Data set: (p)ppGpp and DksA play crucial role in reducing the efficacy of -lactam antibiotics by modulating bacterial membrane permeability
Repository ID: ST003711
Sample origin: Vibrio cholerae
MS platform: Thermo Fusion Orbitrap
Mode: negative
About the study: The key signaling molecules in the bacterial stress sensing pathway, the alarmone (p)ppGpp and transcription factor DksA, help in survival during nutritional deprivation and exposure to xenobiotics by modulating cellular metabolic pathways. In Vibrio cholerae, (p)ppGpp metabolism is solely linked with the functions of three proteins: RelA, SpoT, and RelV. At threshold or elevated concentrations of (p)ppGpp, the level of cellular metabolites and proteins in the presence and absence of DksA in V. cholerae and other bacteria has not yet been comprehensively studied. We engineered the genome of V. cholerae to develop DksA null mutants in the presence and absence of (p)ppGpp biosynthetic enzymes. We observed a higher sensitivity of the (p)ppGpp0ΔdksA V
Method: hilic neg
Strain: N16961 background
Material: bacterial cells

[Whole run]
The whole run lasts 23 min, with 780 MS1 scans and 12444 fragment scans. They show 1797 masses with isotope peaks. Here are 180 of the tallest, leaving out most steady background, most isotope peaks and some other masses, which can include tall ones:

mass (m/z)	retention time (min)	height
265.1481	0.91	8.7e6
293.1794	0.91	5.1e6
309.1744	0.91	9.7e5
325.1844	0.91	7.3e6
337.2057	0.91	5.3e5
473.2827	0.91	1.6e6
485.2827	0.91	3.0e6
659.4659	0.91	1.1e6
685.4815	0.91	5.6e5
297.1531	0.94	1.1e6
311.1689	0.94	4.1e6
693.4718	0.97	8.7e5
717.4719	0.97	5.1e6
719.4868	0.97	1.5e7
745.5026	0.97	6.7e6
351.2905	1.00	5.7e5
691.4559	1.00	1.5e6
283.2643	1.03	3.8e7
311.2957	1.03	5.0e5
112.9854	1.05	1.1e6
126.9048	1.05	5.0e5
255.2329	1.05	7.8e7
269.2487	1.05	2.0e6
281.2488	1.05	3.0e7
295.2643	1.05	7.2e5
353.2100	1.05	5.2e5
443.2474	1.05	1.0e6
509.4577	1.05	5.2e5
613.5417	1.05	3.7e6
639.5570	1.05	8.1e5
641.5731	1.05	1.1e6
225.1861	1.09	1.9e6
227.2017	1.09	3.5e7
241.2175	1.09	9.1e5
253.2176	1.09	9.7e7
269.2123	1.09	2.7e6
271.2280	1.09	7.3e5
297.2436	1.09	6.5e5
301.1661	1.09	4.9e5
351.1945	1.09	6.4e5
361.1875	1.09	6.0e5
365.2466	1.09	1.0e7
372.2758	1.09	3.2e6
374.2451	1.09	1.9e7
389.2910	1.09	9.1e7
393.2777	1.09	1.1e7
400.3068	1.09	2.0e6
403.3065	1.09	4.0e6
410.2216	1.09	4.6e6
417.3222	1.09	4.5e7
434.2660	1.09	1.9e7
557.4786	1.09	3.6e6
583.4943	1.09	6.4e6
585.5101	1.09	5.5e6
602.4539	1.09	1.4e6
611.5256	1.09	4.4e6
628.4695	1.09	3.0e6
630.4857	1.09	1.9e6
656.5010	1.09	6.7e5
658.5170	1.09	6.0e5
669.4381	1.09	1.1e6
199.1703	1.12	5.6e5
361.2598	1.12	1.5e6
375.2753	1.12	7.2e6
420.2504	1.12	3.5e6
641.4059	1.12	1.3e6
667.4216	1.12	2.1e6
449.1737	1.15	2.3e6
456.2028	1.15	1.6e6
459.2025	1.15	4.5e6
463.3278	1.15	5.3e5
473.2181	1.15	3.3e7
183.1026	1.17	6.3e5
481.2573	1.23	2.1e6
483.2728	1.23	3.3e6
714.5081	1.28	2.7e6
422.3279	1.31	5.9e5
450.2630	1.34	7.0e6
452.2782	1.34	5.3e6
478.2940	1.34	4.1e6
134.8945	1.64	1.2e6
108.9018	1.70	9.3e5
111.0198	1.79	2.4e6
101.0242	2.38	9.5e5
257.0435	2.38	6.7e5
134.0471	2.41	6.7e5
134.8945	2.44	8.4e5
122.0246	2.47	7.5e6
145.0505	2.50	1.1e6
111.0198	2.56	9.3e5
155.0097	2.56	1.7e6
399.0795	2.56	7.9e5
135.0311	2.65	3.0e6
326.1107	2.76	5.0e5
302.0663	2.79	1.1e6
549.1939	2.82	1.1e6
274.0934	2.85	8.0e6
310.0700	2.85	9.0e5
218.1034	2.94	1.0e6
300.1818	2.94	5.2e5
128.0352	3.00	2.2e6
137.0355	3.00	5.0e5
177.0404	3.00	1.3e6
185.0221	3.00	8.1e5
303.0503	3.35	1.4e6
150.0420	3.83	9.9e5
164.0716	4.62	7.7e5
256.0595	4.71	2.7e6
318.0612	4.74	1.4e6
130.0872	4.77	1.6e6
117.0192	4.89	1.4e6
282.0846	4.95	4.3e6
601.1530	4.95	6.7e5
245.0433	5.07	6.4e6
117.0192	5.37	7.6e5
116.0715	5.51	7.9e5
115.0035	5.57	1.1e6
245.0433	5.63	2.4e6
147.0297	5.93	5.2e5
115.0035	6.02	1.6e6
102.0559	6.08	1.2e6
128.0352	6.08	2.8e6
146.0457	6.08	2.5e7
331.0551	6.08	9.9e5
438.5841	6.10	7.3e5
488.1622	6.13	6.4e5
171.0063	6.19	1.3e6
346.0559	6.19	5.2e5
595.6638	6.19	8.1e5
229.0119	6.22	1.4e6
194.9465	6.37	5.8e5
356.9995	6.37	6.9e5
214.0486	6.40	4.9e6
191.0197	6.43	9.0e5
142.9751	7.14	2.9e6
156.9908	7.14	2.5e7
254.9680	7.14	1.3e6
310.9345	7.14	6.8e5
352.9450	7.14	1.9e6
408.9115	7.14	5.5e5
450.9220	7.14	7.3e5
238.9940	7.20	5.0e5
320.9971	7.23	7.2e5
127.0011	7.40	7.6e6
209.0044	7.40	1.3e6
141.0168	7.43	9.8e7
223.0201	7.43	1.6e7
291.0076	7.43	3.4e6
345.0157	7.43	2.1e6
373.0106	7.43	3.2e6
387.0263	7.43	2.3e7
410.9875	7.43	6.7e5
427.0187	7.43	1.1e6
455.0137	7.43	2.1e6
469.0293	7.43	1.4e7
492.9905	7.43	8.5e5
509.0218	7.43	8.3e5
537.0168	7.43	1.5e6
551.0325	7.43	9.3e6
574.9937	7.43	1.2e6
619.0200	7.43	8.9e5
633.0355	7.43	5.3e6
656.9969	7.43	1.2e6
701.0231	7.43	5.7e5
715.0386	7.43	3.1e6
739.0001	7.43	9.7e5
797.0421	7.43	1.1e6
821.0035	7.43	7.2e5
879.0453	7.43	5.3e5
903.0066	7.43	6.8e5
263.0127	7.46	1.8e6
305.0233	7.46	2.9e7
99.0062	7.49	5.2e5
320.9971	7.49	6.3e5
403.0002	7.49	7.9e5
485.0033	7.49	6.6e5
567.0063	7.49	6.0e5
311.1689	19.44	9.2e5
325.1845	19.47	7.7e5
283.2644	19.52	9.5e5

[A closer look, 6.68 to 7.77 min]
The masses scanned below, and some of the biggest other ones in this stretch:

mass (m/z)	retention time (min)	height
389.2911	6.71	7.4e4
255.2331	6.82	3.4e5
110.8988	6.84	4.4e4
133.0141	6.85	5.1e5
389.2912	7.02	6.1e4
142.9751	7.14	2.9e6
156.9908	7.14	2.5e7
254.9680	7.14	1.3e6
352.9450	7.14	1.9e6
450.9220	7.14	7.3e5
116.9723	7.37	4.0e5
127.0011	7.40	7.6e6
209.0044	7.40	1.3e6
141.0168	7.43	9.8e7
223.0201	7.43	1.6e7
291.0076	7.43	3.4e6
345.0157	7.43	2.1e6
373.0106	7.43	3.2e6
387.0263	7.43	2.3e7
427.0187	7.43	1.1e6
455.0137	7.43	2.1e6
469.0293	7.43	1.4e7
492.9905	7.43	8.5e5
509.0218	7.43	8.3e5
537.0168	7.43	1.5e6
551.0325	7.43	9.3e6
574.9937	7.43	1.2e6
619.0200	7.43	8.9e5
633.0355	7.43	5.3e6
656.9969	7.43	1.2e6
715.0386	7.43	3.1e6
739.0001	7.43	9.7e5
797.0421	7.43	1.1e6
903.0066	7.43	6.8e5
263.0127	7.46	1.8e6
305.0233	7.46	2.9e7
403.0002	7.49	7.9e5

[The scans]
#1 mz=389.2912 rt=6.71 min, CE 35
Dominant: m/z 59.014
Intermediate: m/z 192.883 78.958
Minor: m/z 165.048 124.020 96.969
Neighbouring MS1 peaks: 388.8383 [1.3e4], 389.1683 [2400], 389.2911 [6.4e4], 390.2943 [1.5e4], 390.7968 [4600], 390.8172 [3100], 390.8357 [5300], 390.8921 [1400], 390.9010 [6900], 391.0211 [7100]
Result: The ion is C21H41O6-. (p = 0.92).
Assigned peaks:
59.014 C2H3O2-

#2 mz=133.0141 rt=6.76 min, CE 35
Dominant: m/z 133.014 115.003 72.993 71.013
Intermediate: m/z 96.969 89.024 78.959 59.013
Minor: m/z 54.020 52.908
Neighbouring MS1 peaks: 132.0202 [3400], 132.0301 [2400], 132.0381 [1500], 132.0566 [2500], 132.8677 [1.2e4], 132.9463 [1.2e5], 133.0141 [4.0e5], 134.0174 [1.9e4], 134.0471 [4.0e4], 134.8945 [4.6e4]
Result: [M-H]-, C4H6O5, O=C(O)CC(O)C(=O)O, Malic acid [level 2]. Compound class: Organic acids and derivatives > Hydroxy acids and derivatives.
Assigned peaks:
59.013 C2H3O2- acetate or sugar cross-ring ion
71.013 C3H3O2- (CH2O3 lost)
72.993 C2HO3- (C2H4O2 lost)
89.024 C3H5O3- (CO2 lost)
115.003 C4H3O4- (H2O lost)
133.014 C4H5O5- (precursor)

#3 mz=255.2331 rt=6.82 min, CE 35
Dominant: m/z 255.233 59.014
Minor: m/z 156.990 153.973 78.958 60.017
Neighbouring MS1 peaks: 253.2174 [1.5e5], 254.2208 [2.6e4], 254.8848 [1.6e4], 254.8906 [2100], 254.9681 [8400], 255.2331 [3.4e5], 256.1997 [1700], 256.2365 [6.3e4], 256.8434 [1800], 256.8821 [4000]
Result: C16H31O2-; most likely C16H32O2 as [M-H]-. No structure assigned. (p = 0.94). Likely class: Fatty Acyls.
Assigned peaks:
59.014 C2H3O2-
255.233 C16H31O2- (precursor)

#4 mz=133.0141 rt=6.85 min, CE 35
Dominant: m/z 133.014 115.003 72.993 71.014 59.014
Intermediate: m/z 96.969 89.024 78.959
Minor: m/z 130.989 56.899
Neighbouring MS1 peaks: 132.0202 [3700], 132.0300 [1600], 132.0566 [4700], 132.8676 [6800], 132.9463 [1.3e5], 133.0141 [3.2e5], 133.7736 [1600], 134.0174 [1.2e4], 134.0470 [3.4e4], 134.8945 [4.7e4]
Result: Neutral formula C4H6O5 ([M-H]-); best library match Malic acid, SMILES O=C(O)CC(O)C(=O)O. (Hydroxy acids and derivatives).
Assigned peaks:
59.014 C2H3O2- acetate or sugar cross-ring ion
71.014 C3H3O2- (CH2O3 lost)
72.993 C2HO3- (C2H4O2 lost)
89.024 C3H5O3- (CO2 lost)
115.003 C4H3O4- (H2O lost)
133.014 C4H5O5- (precursor)

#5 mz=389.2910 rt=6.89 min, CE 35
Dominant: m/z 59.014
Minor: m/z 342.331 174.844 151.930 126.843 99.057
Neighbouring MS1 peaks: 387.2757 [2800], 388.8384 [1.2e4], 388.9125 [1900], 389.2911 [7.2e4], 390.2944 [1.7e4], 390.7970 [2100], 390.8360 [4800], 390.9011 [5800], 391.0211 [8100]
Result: The ion is C21H41O6-. (p = 0.94).
Assigned peaks:
59.014 C2H3O2-

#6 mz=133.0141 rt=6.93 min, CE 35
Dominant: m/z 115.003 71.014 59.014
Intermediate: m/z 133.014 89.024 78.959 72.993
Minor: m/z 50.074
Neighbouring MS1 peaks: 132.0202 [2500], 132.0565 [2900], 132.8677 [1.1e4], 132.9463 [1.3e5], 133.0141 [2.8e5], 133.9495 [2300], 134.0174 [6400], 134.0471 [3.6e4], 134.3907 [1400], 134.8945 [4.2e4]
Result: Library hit: Malic acid; C4H6O5; [M-H]-; O=C(O)CC(O)C(=O)O. (Organic acids and derivatives / Hydroxy acids and derivatives).
Assigned peaks:
59.014 C2H3O2- acetate or sugar cross-ring ion
71.014 C3H3O2- (CH2O3 lost)
72.993 C2HO3- (C2H4O2 lost)
89.024 C3H5O3- (CO2 lost)
115.003 C4H3O4- (H2O lost)
133.014 C4H5O5- (precursor)

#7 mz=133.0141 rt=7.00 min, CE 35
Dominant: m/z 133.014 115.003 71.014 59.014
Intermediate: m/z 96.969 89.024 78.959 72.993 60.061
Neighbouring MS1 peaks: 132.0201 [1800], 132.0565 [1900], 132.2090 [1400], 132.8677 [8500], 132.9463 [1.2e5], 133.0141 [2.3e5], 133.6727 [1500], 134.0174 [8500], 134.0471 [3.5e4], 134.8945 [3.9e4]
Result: Level 2: Malic acid | C4H6O5 | [M-H]- | O=C(O)CC(O)C(=O)O. Belongs to Organic acids and derivatives / Hydroxy acids and derivatives.
Assigned peaks:
59.014 C2H3O2- acetate or sugar cross-ring ion
71.014 C3H3O2- (CH2O3 lost)
72.993 C2HO3- (C2H4O2 lost)
89.024 C3H5O3- (CO2 lost)
115.003 C4H3O4- (H2O lost)
133.014 C4H5O5- (precursor)

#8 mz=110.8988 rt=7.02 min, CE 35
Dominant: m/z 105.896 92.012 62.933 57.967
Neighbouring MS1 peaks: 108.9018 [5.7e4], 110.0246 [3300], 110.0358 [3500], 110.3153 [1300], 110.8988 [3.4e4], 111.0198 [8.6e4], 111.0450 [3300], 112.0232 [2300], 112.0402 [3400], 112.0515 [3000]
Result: Likely inorganic or metal-containing ion. (p = 0.65) The spectrum may be mixed.

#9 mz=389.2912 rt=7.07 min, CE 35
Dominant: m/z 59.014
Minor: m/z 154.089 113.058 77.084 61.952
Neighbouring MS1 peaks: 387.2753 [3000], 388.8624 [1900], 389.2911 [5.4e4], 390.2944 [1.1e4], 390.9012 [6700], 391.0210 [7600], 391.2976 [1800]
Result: The ion is C21H41O6-. (p = 0.98).
Assigned peaks:
59.014 C2H3O2-

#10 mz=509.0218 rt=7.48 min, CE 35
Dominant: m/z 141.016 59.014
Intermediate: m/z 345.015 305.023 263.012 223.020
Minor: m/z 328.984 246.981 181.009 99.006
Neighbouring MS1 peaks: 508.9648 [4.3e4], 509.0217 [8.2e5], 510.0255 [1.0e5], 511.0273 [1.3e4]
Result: Likely salt cluster ion: C12H19O13Na6-. (p = 0.65)

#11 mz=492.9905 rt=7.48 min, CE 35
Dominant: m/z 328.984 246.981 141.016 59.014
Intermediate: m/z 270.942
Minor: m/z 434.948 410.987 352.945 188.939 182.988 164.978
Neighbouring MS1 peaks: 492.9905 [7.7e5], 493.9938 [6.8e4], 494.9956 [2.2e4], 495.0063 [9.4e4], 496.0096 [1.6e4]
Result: Likely inorganic or metal-containing ion. (p = 0.80)

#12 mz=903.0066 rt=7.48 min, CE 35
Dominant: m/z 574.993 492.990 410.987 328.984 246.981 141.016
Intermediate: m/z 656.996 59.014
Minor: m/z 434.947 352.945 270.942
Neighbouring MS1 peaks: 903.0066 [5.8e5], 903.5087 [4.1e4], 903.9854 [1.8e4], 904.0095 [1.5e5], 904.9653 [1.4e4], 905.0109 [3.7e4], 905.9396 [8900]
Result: Likely salt cluster ion: C20H33O24Na9K-. (p = 0.76)

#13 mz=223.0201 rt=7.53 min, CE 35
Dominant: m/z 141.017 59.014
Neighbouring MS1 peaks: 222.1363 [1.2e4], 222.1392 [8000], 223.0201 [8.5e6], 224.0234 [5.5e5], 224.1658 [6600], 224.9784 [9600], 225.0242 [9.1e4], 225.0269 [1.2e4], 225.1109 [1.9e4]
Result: Likely salt cluster ion: C6H9O6Na2-. (p = 0.97)

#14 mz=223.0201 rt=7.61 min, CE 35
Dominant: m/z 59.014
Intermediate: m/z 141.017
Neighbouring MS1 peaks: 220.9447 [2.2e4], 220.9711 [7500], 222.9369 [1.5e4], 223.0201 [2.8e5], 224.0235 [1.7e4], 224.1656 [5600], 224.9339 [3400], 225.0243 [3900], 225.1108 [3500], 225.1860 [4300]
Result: Likely salt cluster ion: C6H9O6Na2-. (p = 0.97)

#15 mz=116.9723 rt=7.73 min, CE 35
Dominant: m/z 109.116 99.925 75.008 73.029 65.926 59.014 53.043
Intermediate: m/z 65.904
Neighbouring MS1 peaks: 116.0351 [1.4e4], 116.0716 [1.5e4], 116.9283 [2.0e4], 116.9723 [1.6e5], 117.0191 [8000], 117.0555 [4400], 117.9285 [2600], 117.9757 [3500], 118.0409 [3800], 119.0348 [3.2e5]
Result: Unknown.

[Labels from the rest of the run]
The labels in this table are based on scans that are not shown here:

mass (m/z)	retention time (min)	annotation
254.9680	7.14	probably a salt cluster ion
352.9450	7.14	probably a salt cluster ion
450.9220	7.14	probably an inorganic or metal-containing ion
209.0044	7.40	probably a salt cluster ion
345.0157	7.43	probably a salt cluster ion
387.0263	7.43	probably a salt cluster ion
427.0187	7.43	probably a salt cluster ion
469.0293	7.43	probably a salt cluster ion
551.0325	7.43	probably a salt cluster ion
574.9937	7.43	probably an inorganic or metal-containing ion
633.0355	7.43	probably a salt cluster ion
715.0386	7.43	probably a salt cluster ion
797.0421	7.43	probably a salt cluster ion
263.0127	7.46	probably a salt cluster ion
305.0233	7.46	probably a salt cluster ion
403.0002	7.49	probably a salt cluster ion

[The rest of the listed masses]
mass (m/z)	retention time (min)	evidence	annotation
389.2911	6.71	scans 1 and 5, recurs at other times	C21H41O6- (perhaps background, or a peak's tail)
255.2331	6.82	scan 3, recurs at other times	probably C16H32O2 [M-H]- (perhaps background, or a peak's tail)
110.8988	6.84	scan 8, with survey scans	probably an isotope peak of 108.9018
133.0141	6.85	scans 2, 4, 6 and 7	putatively Malic acid, C4H6O5 [M-H]-
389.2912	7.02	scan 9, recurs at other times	C21H41O6- (perhaps background, or a peak's tail)
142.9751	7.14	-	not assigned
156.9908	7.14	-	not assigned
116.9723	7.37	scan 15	not assigned
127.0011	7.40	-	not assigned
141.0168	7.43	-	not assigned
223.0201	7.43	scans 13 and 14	probably a salt cluster ion
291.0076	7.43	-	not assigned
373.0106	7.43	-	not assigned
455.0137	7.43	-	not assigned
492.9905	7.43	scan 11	probably an inorganic or metal-containing ion
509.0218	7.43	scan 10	probably a salt cluster ion
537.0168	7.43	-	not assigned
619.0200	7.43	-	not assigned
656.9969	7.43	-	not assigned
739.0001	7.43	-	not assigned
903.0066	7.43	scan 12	probably a salt cluster ion